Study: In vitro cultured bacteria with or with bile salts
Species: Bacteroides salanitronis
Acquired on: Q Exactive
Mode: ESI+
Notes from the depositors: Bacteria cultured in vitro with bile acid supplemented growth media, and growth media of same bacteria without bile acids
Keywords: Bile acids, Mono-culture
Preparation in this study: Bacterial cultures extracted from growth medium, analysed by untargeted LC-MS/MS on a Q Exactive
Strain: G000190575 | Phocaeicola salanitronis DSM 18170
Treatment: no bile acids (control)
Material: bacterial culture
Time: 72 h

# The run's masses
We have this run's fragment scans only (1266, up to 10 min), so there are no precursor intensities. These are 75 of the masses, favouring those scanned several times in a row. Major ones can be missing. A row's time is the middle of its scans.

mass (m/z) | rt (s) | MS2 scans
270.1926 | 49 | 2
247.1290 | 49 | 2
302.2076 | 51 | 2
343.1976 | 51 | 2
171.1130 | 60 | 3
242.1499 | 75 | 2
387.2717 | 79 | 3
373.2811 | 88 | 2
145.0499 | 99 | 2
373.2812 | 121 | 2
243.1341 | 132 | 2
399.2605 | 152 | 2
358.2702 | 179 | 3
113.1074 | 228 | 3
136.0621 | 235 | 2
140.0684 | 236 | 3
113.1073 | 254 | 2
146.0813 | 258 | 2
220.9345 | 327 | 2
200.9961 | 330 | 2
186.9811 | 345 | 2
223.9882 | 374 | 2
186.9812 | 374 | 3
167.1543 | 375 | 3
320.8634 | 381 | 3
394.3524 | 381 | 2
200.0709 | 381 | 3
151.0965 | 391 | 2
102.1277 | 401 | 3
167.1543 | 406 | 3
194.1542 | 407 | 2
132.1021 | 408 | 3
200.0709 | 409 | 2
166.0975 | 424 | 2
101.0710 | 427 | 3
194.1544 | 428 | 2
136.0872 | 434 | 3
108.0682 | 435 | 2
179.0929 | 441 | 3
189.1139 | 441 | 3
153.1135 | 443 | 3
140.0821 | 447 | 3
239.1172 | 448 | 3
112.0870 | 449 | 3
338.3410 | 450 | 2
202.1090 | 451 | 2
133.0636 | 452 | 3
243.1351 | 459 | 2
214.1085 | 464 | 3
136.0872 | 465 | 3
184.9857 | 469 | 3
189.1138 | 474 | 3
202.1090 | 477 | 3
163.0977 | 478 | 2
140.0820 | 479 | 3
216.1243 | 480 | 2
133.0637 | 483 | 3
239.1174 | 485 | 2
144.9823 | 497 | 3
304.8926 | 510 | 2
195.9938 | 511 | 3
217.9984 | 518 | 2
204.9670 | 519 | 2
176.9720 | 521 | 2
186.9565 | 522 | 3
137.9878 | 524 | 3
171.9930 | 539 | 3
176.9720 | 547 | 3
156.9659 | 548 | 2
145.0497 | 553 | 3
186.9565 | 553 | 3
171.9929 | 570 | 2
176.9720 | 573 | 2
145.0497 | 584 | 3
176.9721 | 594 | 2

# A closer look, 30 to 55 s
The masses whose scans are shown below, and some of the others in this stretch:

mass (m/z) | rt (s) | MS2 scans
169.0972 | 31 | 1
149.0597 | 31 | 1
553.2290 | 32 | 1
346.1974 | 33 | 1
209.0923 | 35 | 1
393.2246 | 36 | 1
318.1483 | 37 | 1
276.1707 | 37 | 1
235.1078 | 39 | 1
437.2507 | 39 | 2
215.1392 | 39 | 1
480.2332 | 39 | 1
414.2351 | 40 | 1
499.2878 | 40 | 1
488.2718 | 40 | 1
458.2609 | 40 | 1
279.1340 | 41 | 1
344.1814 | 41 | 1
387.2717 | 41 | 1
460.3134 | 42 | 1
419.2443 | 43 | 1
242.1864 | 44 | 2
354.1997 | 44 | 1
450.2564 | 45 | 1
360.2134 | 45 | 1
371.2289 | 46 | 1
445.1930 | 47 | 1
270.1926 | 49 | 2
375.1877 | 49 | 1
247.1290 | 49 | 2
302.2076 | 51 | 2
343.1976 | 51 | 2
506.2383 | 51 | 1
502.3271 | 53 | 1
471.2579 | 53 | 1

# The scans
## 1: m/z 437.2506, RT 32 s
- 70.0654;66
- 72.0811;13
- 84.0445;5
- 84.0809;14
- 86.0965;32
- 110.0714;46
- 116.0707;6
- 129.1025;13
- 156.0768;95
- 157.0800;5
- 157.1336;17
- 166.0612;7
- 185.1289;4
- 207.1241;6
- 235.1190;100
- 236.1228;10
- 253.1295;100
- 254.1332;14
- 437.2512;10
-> Ion C20H33N6O5+, likely [M+H]+ of C20H32N6O5; structure open. Estimated probability 0.98. Likely class: Polypeptides.
Possible structures for C20H32N6O5 [M+H]+ (probability):
  CCC(C)C(NC(=O)C(C)N)C(=O)N1CCCC1C(=O)NC(Cc1cnc[nH]1)C(=O)O (in silico) 8%
  CC(C)CC(NC(=O)C(C)N)C(=O)N1CCCC1C(=O)NC(Cc1cnc[nH]1)C(=O)O (in silico) 7%
  not listed 85%
Peaks:
  437.2512 C20H33N6O5+ (precursor)
  253.1295 C11H17N4O3+
  235.1190 C11H15N4O2+
  207.1241 C10H15N4O+
  185.1289 C9H17N2O2+
  166.0612 C7H8N3O2+
  157.1336 C8H17N2O+
  156.0768 C6H10N3O2+
  129.1025 C6H13N2O+
  116.0707 C5H10NO2+
  110.0714 C5H8N3+
  86.0965 C5H12N+
  84.0809 C5H10N+
  84.0445 C4H6NO+
  72.0811 C4H10N+
  70.0654 C4H8N+

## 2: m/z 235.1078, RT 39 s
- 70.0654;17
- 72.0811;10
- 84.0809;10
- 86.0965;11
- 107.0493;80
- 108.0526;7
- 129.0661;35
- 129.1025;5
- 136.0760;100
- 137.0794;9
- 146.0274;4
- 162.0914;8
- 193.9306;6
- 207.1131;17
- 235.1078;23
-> Ion formula C12H15N2O3+; adduct and structure open. Estimated probability 1.00. Likely class: Carboxylic acids and derivatives.
Peaks:
  235.1078 C12H15N2O3+ (precursor)
  207.1131 C11H15N2O2+
  162.0914 C10H12NO+
  136.0760 C8H10NO+
  129.0661 C5H9N2O2+
  107.0493 C7H7O+
  84.0809 C5H10N+
  72.0811 C4H10N+
  70.0654 C4H8N+

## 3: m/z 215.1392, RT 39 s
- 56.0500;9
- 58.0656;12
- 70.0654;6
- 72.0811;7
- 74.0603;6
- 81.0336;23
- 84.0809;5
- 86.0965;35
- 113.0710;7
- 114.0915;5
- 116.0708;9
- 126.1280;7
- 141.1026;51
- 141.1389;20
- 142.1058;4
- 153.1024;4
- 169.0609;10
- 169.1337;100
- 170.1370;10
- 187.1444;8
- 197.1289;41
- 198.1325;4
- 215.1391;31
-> Ion C10H19N2O3+, likely [M+H]+ of C10H18N2O3; structure open. Estimated probability 0.99.
Possible structures for C10H18N2O3 [M+H]+ (probability):
  CC(C)CC1NC(=O)C(C(C)O)NC1=O 23%
  3-butan-2-yl-6-(1-hydroxyethyl)piperazine-2,5-dione, CCC(C)C1NC(=O)C(C(C)O)NC1=O (in silico) 10%
  CC(C)CC1NC(C(C)C(=O)O)NC1=O 3%
  not listed 64%
Peaks:
  215.1391 C10H19N2O3+ (precursor)
  197.1289 C10H17N2O2+
  187.1444 C9H19N2O2+
  169.1337 C9H17N2O+
  153.1024 C8H13N2O+
  141.1389 C8H17N2+
  141.1026 C7H13N2O+
  126.1280 C8H16N+
  116.0708 C5H10NO2+
  114.0915 C6H12NO+
  113.0710 C5H9N2O+
  86.0965 C5H12N+
  84.0809 C5H10N+
  81.0336 C5H5O+
  74.0603 C3H8NO+
  72.0811 C4H10N+
  70.0654 C4H8N+
  58.0656 C3H8N+
  56.0500 C3H6N+

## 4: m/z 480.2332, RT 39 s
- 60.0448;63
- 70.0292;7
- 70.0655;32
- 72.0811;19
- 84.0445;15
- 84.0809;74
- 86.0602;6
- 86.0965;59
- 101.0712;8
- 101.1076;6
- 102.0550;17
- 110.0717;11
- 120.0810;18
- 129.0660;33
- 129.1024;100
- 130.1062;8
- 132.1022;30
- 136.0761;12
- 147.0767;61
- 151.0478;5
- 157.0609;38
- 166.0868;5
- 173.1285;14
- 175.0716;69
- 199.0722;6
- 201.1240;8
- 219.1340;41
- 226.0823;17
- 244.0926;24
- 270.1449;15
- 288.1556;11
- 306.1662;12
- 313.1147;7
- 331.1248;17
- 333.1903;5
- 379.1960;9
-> Small ions: 157.0609 C6H9N2O3+, 147.0767 C5H11N2O3+, 136.0761 C8H10NO+, 132.1022 C6H14NO2+, 129.1024 C6H13N2O+, 129.0660 C5H9N2O2+, 120.0810 C8H10N+, 102.0550 C4H8NO2+, 101.1076 C5H13N2+, 101.0712 C4H9N2O+, 86.0965 C5H12N+, 86.0602 C4H8NO+, 84.0809 C5H10N+, 84.0445 C4H6NO+, 72.0811 C4H10N+, 70.0655 C4H8N+, 70.0292 C3H4NO+, 60.0448 C2H6NO+.

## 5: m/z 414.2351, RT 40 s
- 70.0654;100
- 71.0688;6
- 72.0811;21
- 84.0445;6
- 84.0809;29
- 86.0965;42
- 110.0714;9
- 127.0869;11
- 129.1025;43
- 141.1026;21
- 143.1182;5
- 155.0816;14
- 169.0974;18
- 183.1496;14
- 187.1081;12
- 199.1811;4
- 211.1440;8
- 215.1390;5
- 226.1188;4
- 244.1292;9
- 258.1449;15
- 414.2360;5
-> Ion C18H32N5O6+, likely [M+H]+ of C18H31N5O6; structure open. Estimated probability 0.96. Likely class: Polypeptides.
Peaks:
  414.2360 C18H32N5O6+ (precursor)
  258.1449 C11H20N3O4+
  244.1292 C10H18N3O4+
  226.1188 C10H16N3O3+
  215.1390 C10H19N2O3+
  211.1440 C11H19N2O2+
  199.1811 C11H23N2O+
  187.1081 C8H15N2O3+
  183.1496 C10H19N2O+
  169.0974 C8H13N2O2+
  155.0816 C7H11N2O2+
  143.1182 C7H15N2O+
  141.1026 C7H13N2O+
  129.1025 C6H13N2O+
  127.0869 C6H11N2O+
  110.0714 C5H8N3+
  86.0965 C5H12N+
  84.0809 C5H10N+
  84.0445 C4H6NO+
  72.0811 C4H10N+
  70.0654 C4H8N+

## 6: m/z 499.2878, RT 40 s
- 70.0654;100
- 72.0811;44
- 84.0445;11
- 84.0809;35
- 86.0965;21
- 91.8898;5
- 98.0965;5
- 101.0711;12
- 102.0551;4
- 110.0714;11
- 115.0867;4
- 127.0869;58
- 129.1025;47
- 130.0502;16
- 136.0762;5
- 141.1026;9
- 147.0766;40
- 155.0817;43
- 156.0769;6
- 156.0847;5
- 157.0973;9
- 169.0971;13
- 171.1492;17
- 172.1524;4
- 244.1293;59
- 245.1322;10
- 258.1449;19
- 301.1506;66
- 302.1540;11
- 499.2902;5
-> Small ions: 157.0973 C7H13N2O2+, 156.0769 C6H10N3O2+, 155.0817 C7H11N2O2+, 147.0766 C5H11N2O3+, 141.1026 C7H13N2O+, 130.0502 C5H8NO3+, 129.1025 C6H13N2O+, 127.0869 C6H11N2O+, 110.0714 C5H8N3+, 101.0711 C4H9N2O+, 86.0965 C5H12N+, 84.0809 C5H10N+, 84.0445 C4H6NO+, 72.0811 C4H10N+, 70.0654 C4H8N+. Candidate ion formulas, none certain: C22H39N6O7+, score 0.13.

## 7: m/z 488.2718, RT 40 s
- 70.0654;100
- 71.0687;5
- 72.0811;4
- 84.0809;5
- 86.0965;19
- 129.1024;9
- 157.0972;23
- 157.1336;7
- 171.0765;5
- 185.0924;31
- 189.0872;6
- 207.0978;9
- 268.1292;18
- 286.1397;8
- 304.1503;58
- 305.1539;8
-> Ion C21H38N5O8+, likely [M+H]+ of C21H37N5O8; structure open. Estimated probability 1.00. Likely class: Polypeptides.
Possible structures for C21H37N5O8 [M+H]+ (probability):
  CC(C)CC(N)C(=O)NC(C)C(=O)N1CCCC1C(=O)NC(CO)C(=O)NC(C(=O)O)C(C)O 7%
  CC(C)CC(NC(=O)C(C)N)C(=O)N1CCCC1C(=O)NC(CO)C(=O)NC(C(=O)O)C(C)O (in silico) 3%
  not listed 90%
Peaks:
  304.1503 C12H22N3O6+
  286.1397 C12H20N3O5+
  268.1292 C12H18N3O4+
  207.0978 C7H15N2O5+
  189.0872 C7H13N2O4+
  185.0924 C8H13N2O3+
  171.0765 C7H11N2O3+
  157.1336 C8H17N2O+
  157.0972 C7H13N2O2+
  129.1024 C6H13N2O+
  86.0965 C5H12N+
  84.0809 C5H10N+
  72.0811 C4H10N+
  70.0654 C4H8N+

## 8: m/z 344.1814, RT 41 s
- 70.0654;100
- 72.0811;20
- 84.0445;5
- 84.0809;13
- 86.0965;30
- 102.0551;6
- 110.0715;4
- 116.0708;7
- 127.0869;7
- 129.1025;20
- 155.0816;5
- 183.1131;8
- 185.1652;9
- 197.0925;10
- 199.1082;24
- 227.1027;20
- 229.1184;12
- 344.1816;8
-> Likely Pro-Glu-Val, CC(C)C(NC(=O)C(CCC(=O)O)NC(=O)C1CCCN1)C(=O)O or a close isomer (C15H25N3O6, [M+H]+). Estimated probability 0.72.
Peaks:
  344.1816 C15H26N3O6+ (precursor)
  229.1184 C10H17N2O4+
  227.1027 C10H15N2O4+
  199.1082 C9H15N2O3+
  197.0925 C9H13N2O3+
  185.1652 C10H21N2O+
  183.1131 C9H15N2O2+
  155.0816 C7H11N2O2+
  129.1025 C6H13N2O+
  127.0869 C6H11N2O+
  116.0708 C5H10NO2+
  110.0715 C5H8N3+
  102.0551 C4H8NO2+
  86.0965 C5H12N+
  84.0809 C5H10N+
  84.0445 C4H6NO+
  72.0811 C4H10N+
  70.0654 C4H8N+

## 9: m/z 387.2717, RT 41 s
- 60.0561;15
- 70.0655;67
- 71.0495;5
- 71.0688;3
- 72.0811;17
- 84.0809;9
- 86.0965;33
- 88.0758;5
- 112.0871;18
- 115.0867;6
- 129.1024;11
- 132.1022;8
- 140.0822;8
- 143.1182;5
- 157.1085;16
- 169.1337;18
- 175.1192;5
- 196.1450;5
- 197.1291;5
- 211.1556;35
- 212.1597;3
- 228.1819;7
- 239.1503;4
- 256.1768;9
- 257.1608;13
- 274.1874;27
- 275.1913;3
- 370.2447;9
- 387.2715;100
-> Ion C17H35N6O4+, likely [M+H]+ of C17H34N6O4; structure open. Estimated probability 0.99. Likely class: Polypeptides.
Possible structures for C17H34N6O4 [M+H]+ (probability):
  Arg-Val-Ile, CCC(C)C(NC(=O)C(NC(=O)C(N)CCCN=C(N)N)C(C)C)C(=O)O 17%
  Arg-Val-Leu, CC(C)CC(NC(=O)C(NC(=O)C(N)CCCN=C(N)N)C(C)C)C(=O)O 9%
  not listed 74%
Peaks:
  387.2715 C17H35N6O4+ (precursor)
  370.2447 C17H32N5O4+
  274.1874 C11H24N5O3+
  257.1608 C11H21N4O3+
  256.1768 C11H22N5O2+
  239.1503 C11H19N4O2+
  228.1819 C10H22N5O+
  211.1556 C10H19N4O+
  197.1291 C10H17N2O2+
  196.1450 C10H18N3O+
  175.1192 C6H15N4O2+
  169.1337 C9H17N2O+
  157.1085 C6H13N4O+
  143.1182 C7H15N2O+
  140.0822 C6H10N3O+
  132.1022 C6H14NO2+
  129.1024 C6H13N2O+
  115.0867 C5H11N2O+
  112.0871 C5H10N3+
  88.0758 C4H10NO+
  86.0965 C5H12N+
  84.0809 C5H10N+
  72.0811 C4H10N+
  71.0495 C4H7O+
  70.0655 C4H8N+

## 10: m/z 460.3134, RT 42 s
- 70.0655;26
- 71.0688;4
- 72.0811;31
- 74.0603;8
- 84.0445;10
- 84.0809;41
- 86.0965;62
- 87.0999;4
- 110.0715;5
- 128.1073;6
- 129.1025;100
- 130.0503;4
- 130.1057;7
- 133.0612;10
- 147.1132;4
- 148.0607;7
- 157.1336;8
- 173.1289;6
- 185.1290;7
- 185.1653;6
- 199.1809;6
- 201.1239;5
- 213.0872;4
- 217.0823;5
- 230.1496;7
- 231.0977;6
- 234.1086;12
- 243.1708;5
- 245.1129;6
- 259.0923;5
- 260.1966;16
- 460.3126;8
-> Ion C21H42N5O6+, likely [M+H]+ of C21H41N5O6; structure open. Estimated probability 0.80.
Peaks:
  460.3126 C21H42N5O6+ (precursor)
  260.1966 C12H26N3O3+
  259.0923 C10H15N2O6+
  245.1129 C10H17N2O5+
  243.1708 C12H23N2O3+
  234.1086 C8H16N3O5+
  231.0977 C9H15N2O5+
  230.1496 C10H20N3O3+
  217.0823 C8H13N2O5+
  213.0872 C9H13N2O4+
  201.1239 C9H17N2O3+
  199.1809 C11H23N2O+
  185.1653 C10H21N2O+
  185.1290 C9H17N2O2+
  173.1289 C8H17N2O2+
  157.1336 C8H17N2O+
  148.0607 C5H10NO4+
  147.1132 C6H15N2O2+
  133.0612 C4H9N2O3+
  130.0503 C5H8NO3+
  129.1025 C6H13N2O+
  128.1073 C7H14NO+
  110.0715 C5H8N3+
  86.0965 C5H12N+
  84.0809 C5H10N+
  84.0445 C4H6NO+
  74.0603 C3H8NO+
  72.0811 C4H10N+
  70.0655 C4H8N+

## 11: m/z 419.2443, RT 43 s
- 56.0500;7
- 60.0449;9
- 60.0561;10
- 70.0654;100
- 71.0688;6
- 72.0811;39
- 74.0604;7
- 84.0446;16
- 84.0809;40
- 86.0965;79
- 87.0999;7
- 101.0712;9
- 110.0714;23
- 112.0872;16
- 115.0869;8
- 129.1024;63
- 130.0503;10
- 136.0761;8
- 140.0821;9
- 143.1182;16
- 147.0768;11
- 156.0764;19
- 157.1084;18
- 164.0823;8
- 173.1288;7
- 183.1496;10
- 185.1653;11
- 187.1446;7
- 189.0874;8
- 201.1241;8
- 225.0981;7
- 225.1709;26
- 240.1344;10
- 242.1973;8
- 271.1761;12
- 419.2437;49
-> Ion formula probably C17H35N6O4S+. Estimated probability 0.67.
Peaks:
  419.2437 C17H35N6O4S+ (precursor)
  271.1761 C12H23N4O3+
  242.1973 C11H24N5O+
  240.1344 C11H18N3O3+
  225.1709 C11H21N4O+
  225.0981 C9H13N4O3+
  201.1241 C9H17N2O3+
  189.0874 C7H13N2O4+
  187.1446 C9H19N2O2+
  185.1653 C10H21N2O+
  183.1496 C10H19N2O+
  173.1288 C8H17N2O2+
  164.0823 C8H10N3O+
  157.1084 C6H13N4O+
  156.0764 C6H10N3O2+
  147.0768 C5H11N2O3+
  143.1182 C7H15N2O+
  140.0821 C6H10N3O+
  136.0761 C8H10NO+
  130.0503 C5H8NO3+
  129.1024 C6H13N2O+
  115.0869 C5H11N2O+
  112.0872 C5H10N3+
  110.0714 C5H8N3+
  101.0712 C4H9N2O+
  86.0965 C5H12N+
  84.0809 C5H10N+
  84.0446 C4H6NO+
  74.0604 C3H8NO+
  72.0811 C4H10N+
  70.0654 C4H8N+
  60.0449 C2H6NO+
  56.0500 C3H6N+

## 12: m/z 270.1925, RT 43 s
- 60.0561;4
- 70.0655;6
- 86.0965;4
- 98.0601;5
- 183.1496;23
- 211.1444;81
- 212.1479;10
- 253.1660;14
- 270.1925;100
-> [M+H]+ of C12H23N5O2; a weak lead is cyclo(L-Leu-Arg), CC(C)CC1NC(=O)C(CCCNC(=N)N)NC1=O or something close to it. Estimated probability 0.51. Likely class: Carboxylic acids and derivatives.
Possible structures for C12H23N5O2 [M+H]+ (probability):
  cyclo(L-Leu-Arg), CC(C)CC1NC(=O)C(CCCNC(=N)N)NC1=O 36%
  CCC(C)C1NC(=O)C(CCCNC(=N)N)NC1=O (in silico) 8%
  not listed 56%
Peaks:
  270.1925 C12H24N5O2+ (precursor)
  253.1660 C12H21N4O2+
  211.1444 C11H19N2O2+
  183.1496 C10H19N2O+
  98.0601 C5H8NO+
  86.0965 C5H12N+
  70.0655 C4H8N+

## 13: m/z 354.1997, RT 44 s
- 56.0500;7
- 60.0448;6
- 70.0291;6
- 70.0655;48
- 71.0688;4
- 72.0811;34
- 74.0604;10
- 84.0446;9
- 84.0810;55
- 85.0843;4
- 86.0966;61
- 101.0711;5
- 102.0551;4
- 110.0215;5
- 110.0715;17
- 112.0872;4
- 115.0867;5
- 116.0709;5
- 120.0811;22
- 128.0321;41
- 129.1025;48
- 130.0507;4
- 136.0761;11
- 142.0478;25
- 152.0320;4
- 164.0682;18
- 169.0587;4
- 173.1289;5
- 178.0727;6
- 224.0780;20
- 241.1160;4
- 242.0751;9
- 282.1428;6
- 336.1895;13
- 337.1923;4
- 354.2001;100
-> Ion C15H29N3NaO5+, likely [M+Na]+ of C15H29N3O5; structure open. Another ion of the same compound would help confirm this. Estimated probability 0.79.
Peaks:
  354.2001 C15H29N3NaO5+ (precursor)
  336.1895 C15H27N3NaO4+
  282.1428 C11H21N3NaO4+
  242.0751 C7H13N3NaO5+
  241.1160 C9H18N2NaO4+
  173.1289 C8H17N2O2+
  169.0587 C5H10N2NaO3+
  164.0682 C7H11NNaO2+
  152.0320 C5H7NNaO3+
  142.0478 C4H9NNaO3+
  136.0761 C8H10NO+
  130.0507 C5H8NO3+
  129.1025 C6H13N2O+
  128.0321 C3H7NNaO3+
  120.0811 C8H10N+
  116.0709 C5H10NO2+
  115.0867 C5H11N2O+
  112.0872 C5H10N3+
  110.0715 C5H8N3+
  110.0215 C3H5NNaO2+
  102.0551 C4H8NO2+
  101.0711 C4H9N2O+
  86.0966 C5H12N+
  84.0810 C5H10N+
  84.0446 C4H6NO+
  74.0604 C3H8NO+
  72.0811 C4H10N+
  70.0655 C4H8N+
  70.0291 C3H4NO+
  60.0448 C2H6NO+
  56.0500 C3H6N+

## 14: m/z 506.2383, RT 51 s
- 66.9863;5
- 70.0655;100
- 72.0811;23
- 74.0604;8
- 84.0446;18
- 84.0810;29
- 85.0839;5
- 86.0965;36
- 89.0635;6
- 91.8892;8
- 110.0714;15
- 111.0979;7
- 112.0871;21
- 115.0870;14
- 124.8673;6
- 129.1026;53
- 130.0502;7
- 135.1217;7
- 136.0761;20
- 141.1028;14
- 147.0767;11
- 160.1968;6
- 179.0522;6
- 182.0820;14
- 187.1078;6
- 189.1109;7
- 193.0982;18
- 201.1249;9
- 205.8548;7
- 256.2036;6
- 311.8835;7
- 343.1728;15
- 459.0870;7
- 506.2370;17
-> Small ions: 147.0767 C5H11N2O3+, 141.1028 C7H13N2O+, 136.0761 C8H10NO+, 130.0502 C5H8NO3+, 129.1026 C6H13N2O+, 115.0870 C5H11N2O+, 112.0871 C5H10N3+, 110.0714 C5H8N3+, 86.0965 C5H12N+, 84.0810 C5H10N+, 84.0446 C4H6NO+, 74.0604 C3H8NO+, 72.0811 C4H10N+, 70.0655 C4H8N+.

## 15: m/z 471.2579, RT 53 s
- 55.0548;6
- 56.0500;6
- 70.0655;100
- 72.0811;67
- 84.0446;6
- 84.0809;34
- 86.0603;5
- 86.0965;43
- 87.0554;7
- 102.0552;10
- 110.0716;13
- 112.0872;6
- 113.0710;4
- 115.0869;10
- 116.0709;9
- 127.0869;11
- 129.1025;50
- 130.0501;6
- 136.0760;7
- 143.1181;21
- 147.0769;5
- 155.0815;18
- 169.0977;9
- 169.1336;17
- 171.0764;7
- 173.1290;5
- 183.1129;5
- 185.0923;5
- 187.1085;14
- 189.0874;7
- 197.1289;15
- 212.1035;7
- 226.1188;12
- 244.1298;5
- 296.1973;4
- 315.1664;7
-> Ion C20H35N6O7+, likely [M+H]+ of C20H34N6O7; structure open. This scan alone may not settle the call. Estimated probability 0.77.
Peaks:
  315.1664 C13H23N4O5+
  296.1973 C15H26N3O3+
  244.1298 C10H18N3O4+
  226.1188 C10H16N3O3+
  212.1035 C9H14N3O3+
  197.1289 C10H17N2O2+
  189.0874 C7H13N2O4+
  187.1085 C8H15N2O3+
  185.0923 C8H13N2O3+
  183.1129 C9H15N2O2+
  173.1290 C8H17N2O2+
  171.0764 C7H11N2O3+
  169.1336 C9H17N2O+
  169.0977 C8H13N2O2+
  155.0815 C7H11N2O2+
  147.0769 C5H11N2O3+
  143.1181 C7H15N2O+
  136.0760 C8H10NO+
  130.0501 C5H8NO3+
  129.1025 C6H13N2O+
  127.0869 C6H11N2O+
  116.0709 C5H10NO2+
  115.0869 C5H11N2O+
  113.0710 C5H9N2O+
  112.0872 C5H10N3+
  110.0716 C5H8N3+
  102.0552 C4H8NO2+
  87.0554 C3H7N2O+
  86.0965 C5H12N+
  86.0603 C4H8NO+
  84.0809 C5H10N+
  84.0446 C4H6NO+
  72.0811 C4H10N+
  70.0655 C4H8N+
  56.0500 C3H6N+
  55.0548 C4H7+

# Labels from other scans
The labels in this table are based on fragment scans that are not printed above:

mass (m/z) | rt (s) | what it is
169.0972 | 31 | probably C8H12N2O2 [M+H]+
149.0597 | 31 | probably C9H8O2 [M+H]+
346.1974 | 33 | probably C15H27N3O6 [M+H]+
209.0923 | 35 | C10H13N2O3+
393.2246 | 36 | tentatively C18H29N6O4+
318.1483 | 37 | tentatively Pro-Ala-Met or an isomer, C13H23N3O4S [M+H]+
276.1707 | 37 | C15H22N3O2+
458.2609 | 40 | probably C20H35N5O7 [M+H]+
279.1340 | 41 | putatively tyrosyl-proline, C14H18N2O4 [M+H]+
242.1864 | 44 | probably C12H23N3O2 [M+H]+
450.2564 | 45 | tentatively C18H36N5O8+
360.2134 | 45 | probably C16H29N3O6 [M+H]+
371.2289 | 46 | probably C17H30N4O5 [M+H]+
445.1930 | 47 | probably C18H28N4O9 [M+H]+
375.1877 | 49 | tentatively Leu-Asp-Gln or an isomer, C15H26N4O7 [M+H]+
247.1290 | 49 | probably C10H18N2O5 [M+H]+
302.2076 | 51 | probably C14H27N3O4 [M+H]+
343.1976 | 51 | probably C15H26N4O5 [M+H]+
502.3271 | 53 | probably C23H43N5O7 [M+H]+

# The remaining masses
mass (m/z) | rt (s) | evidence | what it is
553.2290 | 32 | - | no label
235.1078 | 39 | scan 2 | C12H15N2O3+
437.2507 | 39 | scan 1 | probably C20H32N6O5 [M+H]+
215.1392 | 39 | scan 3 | probably C10H18N2O3 [M+H]+
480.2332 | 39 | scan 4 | no label
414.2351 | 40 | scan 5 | probably C18H31N5O6 [M+H]+
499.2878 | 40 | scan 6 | no label
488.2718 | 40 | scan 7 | probably C21H37N5O8 [M+H]+
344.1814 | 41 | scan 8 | likely Pro-Glu-Val or an isomer, C15H25N3O6 [M+H]+
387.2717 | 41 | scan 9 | probably C17H34N6O4 [M+H]+
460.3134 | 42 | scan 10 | probably C21H41N5O6 [M+H]+
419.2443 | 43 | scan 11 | tentatively C17H35N6O4S+
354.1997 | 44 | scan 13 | probably C15H29N3O5 [M+Na]+
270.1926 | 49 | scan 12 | tentatively cyclo(L-Leu-Arg) or an isomer, C12H23N5O2 [M+H]+
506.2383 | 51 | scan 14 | no label
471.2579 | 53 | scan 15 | probably C20H34N6O7 [M+H]+